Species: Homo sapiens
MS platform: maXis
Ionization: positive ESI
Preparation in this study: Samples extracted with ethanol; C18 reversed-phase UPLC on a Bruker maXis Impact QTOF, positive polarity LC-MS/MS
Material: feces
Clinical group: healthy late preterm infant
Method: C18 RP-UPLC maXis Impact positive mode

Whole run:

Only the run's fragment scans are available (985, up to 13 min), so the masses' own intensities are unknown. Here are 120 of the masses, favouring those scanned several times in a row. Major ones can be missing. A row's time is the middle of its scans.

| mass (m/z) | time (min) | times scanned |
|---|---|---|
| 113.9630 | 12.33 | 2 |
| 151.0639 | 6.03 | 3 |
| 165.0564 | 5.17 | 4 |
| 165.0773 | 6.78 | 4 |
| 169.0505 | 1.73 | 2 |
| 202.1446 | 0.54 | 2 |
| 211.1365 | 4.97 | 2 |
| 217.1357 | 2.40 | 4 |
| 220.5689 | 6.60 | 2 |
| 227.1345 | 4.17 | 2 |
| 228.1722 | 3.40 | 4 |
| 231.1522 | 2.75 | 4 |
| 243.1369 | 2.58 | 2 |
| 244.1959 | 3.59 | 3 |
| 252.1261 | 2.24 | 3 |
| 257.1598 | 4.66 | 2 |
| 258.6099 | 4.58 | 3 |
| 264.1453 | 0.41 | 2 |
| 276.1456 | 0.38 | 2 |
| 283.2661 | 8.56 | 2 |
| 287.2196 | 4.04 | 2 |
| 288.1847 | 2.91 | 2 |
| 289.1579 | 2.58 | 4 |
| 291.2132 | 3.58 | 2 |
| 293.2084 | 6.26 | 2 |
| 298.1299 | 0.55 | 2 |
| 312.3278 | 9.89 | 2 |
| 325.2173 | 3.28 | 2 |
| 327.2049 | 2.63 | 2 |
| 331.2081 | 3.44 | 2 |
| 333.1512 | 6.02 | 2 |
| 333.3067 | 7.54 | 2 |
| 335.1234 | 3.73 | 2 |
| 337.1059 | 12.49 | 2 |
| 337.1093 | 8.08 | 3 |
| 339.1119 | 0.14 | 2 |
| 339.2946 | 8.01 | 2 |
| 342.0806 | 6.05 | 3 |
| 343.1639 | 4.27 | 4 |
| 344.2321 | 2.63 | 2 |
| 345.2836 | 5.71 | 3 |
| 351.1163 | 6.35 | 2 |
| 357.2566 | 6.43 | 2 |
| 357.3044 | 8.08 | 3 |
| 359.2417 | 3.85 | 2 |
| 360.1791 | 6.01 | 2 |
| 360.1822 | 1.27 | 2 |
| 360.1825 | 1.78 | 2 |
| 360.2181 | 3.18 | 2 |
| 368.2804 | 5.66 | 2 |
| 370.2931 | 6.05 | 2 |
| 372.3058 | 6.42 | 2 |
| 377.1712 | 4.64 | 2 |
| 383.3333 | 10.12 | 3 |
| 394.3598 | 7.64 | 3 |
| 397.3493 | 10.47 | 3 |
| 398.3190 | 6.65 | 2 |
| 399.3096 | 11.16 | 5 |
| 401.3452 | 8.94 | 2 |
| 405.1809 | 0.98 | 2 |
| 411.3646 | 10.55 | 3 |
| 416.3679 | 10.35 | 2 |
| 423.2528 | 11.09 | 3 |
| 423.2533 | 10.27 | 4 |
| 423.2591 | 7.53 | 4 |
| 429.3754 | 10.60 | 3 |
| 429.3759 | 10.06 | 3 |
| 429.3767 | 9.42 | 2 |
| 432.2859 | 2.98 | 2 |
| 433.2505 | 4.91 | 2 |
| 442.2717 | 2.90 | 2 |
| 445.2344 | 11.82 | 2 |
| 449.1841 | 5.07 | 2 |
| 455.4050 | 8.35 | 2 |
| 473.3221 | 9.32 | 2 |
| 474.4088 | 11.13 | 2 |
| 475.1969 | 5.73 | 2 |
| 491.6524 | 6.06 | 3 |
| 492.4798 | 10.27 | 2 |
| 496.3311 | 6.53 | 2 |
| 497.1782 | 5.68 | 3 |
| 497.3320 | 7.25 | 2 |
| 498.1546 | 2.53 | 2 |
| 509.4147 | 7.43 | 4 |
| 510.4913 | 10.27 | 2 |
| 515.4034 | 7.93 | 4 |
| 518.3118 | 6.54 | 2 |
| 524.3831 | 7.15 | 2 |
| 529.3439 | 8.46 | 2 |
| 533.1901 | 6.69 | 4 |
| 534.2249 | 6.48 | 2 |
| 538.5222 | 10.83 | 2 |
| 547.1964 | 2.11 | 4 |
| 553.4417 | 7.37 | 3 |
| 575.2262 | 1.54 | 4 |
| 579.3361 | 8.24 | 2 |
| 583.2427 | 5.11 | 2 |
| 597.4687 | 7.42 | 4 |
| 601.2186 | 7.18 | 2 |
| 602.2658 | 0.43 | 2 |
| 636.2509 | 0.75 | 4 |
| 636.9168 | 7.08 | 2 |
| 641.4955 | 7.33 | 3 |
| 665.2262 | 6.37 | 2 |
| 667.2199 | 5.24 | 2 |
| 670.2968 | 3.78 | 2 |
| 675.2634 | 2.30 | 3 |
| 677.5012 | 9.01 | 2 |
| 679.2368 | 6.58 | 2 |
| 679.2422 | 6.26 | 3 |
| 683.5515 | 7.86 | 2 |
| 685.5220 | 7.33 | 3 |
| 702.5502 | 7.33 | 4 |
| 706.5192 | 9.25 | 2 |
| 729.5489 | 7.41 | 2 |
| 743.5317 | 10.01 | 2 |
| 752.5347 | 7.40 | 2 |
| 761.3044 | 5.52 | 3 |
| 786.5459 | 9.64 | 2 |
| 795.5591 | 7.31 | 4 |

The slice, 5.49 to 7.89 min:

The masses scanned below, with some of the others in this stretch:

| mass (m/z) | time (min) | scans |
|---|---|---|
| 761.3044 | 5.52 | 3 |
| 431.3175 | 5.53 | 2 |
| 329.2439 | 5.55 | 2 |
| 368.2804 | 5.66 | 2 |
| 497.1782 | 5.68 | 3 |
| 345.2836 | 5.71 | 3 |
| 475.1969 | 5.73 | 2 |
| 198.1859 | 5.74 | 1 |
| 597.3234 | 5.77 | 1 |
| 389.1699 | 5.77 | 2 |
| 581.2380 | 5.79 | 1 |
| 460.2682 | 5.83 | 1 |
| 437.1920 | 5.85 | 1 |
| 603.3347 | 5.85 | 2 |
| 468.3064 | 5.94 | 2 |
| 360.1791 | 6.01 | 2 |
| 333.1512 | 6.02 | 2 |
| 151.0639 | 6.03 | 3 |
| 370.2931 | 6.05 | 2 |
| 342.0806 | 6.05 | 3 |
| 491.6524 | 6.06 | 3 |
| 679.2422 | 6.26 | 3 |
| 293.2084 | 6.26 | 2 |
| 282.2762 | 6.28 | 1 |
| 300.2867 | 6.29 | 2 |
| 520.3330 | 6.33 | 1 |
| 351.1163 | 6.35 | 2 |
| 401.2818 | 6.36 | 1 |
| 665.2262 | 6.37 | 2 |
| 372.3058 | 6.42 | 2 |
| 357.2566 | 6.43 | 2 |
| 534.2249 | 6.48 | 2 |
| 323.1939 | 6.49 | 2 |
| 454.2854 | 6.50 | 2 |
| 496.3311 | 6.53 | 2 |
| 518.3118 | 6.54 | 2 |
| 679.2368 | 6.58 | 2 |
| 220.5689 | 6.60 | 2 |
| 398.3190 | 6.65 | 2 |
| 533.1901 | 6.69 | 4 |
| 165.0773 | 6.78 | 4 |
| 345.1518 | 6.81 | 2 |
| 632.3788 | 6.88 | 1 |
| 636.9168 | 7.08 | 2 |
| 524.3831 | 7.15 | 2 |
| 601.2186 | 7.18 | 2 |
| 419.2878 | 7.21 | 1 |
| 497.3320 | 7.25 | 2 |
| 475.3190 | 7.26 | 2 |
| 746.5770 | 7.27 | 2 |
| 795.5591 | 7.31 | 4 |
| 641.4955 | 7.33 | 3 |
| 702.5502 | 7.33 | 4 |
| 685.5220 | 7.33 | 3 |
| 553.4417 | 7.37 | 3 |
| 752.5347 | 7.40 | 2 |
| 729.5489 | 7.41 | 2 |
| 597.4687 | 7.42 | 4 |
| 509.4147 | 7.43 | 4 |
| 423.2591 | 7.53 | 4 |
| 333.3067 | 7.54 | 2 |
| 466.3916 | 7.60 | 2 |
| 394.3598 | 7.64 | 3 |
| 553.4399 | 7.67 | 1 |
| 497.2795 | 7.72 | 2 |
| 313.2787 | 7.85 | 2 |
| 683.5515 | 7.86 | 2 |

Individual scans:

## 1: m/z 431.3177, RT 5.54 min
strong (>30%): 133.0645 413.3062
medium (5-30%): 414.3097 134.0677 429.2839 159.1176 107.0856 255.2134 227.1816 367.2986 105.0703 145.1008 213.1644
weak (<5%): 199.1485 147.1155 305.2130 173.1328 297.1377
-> Ion formula C27H43O4+; adduct and structure open.
Fragment ions: 105.0703 C8H9+; 107.0856 C8H11+; 133.0645 C9H9O+; 145.1008 C11H13+; 159.1176 C12H15+; 173.1328 C13H17+; 199.1485 C15H19+; 213.1644 C16H21+; 227.1816 C17H23+; 255.2134 C19H27+; 305.2130 C19H29O3+; 367.2986 C26H39O+; 413.3062 C27H41O3+

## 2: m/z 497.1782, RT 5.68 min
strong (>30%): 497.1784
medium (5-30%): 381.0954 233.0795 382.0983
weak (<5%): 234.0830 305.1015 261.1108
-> Ion C25H30NaO9+, likely [M+Na]+ of C25H30O9; structure open.
Fragment ions: 381.0954 C19H18NaO7+; 497.1784 precursor

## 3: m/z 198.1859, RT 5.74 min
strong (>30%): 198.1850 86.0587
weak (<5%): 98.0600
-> Ion formula C12H24NO+; adduct and structure open. A better scan would help confirm this.

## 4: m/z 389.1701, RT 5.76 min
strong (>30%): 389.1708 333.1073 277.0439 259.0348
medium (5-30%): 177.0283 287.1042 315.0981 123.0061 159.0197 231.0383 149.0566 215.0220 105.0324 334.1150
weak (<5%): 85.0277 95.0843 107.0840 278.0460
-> Ion C16H31NaO7P+, likely [M+Na]+ of C16H31O7P; structure open.
Fragment ions: 123.0061 C4H4NaO3+; 149.0566 C7H10NaO2+; 177.0283 C4H11NaO4P+; 231.0383 C7H13NaO5P+; 259.0348 C8H13NaO6P+; 277.0439 C8H15NaO7P+; 315.0981 C12H21NaO6P+; 333.1073 C12H23NaO7P+; 389.1708 precursor

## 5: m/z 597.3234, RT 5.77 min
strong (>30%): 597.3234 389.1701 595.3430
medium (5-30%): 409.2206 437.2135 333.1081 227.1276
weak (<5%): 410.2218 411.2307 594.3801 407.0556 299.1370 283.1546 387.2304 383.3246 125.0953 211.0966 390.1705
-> Ion formula C29H50NaO11+; adduct and structure open. A better scan would help confirm this.

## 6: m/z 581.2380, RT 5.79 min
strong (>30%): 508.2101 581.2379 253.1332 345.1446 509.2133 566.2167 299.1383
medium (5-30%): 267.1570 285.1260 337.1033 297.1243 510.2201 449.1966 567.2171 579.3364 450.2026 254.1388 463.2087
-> Ion C33H33N4O6+, likely [M+H]+ of C33H32N4O6; structure open. A better scan would help confirm this.
Fragment ions: 253.1332 C16H17N2O+; 297.1243 C17H17N2O3+; 345.1446 C18H21N2O5+; 508.2101 C32H30NO5+; 581.2379 precursor

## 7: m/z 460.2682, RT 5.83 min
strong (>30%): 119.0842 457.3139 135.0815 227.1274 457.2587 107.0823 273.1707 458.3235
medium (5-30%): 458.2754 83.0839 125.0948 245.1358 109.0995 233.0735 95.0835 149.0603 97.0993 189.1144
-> Best ion formula, uncertain: C26H38NO6+. A better scan would help confirm this.

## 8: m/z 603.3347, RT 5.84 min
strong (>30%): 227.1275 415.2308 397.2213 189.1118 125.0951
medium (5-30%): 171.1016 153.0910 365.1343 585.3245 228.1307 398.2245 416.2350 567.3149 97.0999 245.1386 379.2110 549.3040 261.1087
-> Best ion formula, uncertain: C30H51O12+. This ion alone may not settle the call.
Fragment ions: 125.0951 C8H13O+; 153.0910 C9H13O2+; 171.1016 C9H15O3+; 189.1118 C9H17O4+; 227.1275 C12H19O4+; 245.1386 C12H21O5+; 379.2110 C21H31O6+; 397.2213 C21H33O7+; 415.2308 C21H35O8+; 549.3040 C30H45O9+; 567.3149 C30H47O10+; 585.3245 C30H49O11+

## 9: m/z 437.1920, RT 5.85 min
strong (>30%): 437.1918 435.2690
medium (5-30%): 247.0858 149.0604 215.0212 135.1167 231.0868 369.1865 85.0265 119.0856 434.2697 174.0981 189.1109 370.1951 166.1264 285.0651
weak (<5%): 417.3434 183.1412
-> Best ion formula, uncertain: C24H30NaO6+. A better scan would help confirm this.

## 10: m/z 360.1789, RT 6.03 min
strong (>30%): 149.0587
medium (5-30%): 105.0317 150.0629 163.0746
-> Ion formula C20H26NO5+; adduct and structure open. A better scan would help confirm this.
Fragment ions: 149.0587 C9H9O2+; 163.0746 C10H11O2+

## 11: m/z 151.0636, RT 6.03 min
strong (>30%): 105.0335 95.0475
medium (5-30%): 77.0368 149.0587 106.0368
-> Ion C6H7N4O+, likely [M+H]+ of C6H6N4O; structure open. A better scan would help confirm this.

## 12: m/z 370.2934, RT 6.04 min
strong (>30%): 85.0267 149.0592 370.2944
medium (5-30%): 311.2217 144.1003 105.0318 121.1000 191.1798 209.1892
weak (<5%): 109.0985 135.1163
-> Ion formula C21H40NO4+; adduct and structure open. A better scan would help confirm this.

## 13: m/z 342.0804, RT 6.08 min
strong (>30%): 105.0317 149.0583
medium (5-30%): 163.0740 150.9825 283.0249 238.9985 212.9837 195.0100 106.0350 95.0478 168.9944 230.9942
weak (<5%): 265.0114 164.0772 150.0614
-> Likely calcium adduct ion: CaC17H19N2OCl+.

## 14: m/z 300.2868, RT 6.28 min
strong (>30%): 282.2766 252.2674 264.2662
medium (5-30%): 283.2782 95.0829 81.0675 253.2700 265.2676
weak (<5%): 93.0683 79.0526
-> Losses from the precursor: H2O to 282.2766, 2 H2O to 264.2662. No confident formula. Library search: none.

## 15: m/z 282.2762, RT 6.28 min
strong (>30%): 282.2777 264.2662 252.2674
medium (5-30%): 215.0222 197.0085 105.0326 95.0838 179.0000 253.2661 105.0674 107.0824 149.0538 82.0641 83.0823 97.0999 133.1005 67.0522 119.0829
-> Losses from the precursor: H2O to 264.2662. No confident formula. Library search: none.

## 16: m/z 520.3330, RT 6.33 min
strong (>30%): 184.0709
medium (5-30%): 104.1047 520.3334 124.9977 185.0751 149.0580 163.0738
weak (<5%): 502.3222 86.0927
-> Best ion formula, uncertain: C24H50NNaO7P+. The selected precursor is its M+2 isotope peak.

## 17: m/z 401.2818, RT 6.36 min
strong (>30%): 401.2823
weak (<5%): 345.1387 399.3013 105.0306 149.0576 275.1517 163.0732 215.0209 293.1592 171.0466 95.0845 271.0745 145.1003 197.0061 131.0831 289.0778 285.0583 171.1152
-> Best ion formula, uncertain: C24H37N2O3+. This ion alone may not settle the call.

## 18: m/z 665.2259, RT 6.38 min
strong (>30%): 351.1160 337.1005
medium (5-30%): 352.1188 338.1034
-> Ranked ion formulas (unconfirmed): C35H37O13+, score 0.18; C28H41O18+, score 0.08. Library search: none.

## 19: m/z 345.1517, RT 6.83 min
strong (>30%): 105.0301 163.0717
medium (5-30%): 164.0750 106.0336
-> Ranked ion formulas (unconfirmed): C15H25N2O5S+, score 0.09. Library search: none.

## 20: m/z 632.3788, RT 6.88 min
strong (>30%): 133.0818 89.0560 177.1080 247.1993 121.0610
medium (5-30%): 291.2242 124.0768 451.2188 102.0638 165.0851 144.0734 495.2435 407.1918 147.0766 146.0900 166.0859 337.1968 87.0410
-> No confident formula. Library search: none.

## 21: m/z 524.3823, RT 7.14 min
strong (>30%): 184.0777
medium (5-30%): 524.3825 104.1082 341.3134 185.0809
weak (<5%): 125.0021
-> Small ions: 104.1082 C5H14NO+. Ranked ion formulas (unconfirmed): C30H54NO4S+, score 0.11. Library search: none.

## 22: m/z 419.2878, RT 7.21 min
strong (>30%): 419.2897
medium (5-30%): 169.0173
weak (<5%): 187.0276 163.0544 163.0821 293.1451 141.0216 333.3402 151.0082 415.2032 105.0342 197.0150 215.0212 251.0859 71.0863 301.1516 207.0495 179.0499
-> Small ions: 71.0863 C5H11+. No confident formula. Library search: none.

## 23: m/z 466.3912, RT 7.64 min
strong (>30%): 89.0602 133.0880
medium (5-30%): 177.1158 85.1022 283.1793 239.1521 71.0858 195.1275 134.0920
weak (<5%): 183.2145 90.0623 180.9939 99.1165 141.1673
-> Small ions: 89.0602 C4H9O2+, 85.1022 C6H13+, 71.0858 C5H11+. No confident formula. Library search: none.

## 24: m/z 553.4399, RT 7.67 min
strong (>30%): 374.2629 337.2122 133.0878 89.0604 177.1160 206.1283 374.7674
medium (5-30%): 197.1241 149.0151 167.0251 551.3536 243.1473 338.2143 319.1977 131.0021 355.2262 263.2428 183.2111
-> Best ion formula, uncertain: C29H61O9+. A better scan would help confirm this. Some main peaks are unassigned, so the spectrum may be mixed.

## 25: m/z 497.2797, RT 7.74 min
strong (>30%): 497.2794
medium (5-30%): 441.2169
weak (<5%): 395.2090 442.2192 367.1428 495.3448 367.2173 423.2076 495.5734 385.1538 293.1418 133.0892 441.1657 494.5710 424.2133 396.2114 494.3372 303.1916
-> Best ion formula, uncertain: C24H42NaO9+. A better scan would help confirm this.

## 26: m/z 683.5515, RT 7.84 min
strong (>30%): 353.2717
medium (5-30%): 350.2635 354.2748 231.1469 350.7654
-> Ion formula C38H76NaO8+; adduct and structure open.
Fragment ions: 353.2717 C21H37O4+

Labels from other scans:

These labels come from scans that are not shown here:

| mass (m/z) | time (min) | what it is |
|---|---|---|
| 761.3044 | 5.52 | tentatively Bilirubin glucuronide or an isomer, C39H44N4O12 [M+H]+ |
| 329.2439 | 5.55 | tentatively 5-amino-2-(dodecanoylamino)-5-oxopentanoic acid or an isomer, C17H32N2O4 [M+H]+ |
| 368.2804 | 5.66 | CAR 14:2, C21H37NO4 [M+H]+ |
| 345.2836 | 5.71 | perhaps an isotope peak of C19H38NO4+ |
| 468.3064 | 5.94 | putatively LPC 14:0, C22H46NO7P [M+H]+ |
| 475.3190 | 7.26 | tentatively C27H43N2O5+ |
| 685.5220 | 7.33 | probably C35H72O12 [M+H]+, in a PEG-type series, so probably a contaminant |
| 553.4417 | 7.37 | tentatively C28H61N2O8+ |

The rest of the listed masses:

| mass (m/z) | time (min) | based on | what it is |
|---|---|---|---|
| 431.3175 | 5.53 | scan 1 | C27H43O4+ |
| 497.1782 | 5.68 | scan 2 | probably C25H30O9 [M+Na]+ |
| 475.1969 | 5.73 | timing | probably [M+H]+ of the molecule that gives 497.1782 (C25H30O9) |
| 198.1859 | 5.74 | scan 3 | probably C12H24NO+ |
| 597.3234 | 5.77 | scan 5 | probably C29H50NaO11+ |
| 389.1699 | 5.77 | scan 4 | probably C16H31O7P [M+Na]+ |
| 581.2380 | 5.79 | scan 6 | probably C33H32N4O6 [M+H]+ |
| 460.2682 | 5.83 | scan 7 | tentatively C26H38NO6+ |
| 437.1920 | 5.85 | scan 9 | tentatively C24H30NaO6+ |
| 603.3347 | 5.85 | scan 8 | tentatively C30H51O12+ |
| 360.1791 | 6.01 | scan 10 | probably C20H26NO5+ |
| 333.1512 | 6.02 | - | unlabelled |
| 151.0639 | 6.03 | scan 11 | probably C6H6N4O [M+H]+ |
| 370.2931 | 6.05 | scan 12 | probably C21H40NO4+ |
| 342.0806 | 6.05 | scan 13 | probably a calcium adduct ion |
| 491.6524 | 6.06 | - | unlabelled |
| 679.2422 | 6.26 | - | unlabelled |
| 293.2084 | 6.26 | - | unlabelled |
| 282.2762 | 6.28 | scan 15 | unlabelled |
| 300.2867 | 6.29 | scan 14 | unlabelled |
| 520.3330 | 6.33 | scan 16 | perhaps an isotope peak of C24H50NNaO7P+ |
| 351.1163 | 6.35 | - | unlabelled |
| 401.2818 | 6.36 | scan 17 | tentatively C24H37N2O3+ |
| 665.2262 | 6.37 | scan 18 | unlabelled |
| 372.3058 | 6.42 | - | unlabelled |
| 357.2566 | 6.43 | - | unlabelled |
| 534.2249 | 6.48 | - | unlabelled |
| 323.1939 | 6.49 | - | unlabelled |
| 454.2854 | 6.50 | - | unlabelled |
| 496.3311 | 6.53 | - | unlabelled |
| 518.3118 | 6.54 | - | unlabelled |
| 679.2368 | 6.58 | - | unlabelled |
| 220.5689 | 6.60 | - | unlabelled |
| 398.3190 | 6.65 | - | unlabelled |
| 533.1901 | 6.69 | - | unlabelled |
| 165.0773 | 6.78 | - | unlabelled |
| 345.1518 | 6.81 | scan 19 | unlabelled |
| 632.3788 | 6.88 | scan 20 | unlabelled |
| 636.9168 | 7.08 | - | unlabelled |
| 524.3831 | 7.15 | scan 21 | unlabelled |
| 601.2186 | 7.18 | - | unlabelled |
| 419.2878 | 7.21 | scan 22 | unlabelled |
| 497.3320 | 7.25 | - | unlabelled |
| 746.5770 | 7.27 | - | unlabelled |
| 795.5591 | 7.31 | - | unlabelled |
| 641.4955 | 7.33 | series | probably an ethoxylated polymer, one of a series 44.026 Da apart in neutral mass |
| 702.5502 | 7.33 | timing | probably [M+NH4]+ of the molecule that gives 685.5220 (C35H72O12), in a PEG-type series, so probably a contaminant |
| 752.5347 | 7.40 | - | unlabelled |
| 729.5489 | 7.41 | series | probably an ethoxylated polymer, one of a series 44.026 Da apart in neutral mass |
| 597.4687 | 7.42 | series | probably an ethoxylated polymer, one of a series 44.026 Da apart in neutral mass |
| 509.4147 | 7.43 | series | probably an ethoxylated polymer, one of a series 44.026 Da apart in neutral mass |
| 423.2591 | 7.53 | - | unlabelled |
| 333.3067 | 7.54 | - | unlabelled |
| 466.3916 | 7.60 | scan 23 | unlabelled |
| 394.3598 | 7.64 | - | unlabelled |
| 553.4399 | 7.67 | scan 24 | tentatively C29H61O9+ (the spectrum may be mixed), in a PEG-type series, so probably a contaminant |
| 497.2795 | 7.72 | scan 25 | tentatively C24H42NaO9+ |
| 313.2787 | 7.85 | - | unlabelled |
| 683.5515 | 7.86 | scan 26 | C38H76NaO8+ |

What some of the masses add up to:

- At 5.68 min, 2 masses probably come from one molecule, C25H30O9: 497.1782 [M+Na]+ and 475.1969 [M+H]+.
- At 7.33 min, 2 masses probably come from one molecule, C35H72O12, in a PEG-type series, so probably a contaminant: 685.5220 [M+H]+ and 702.5502 [M+NH4]+.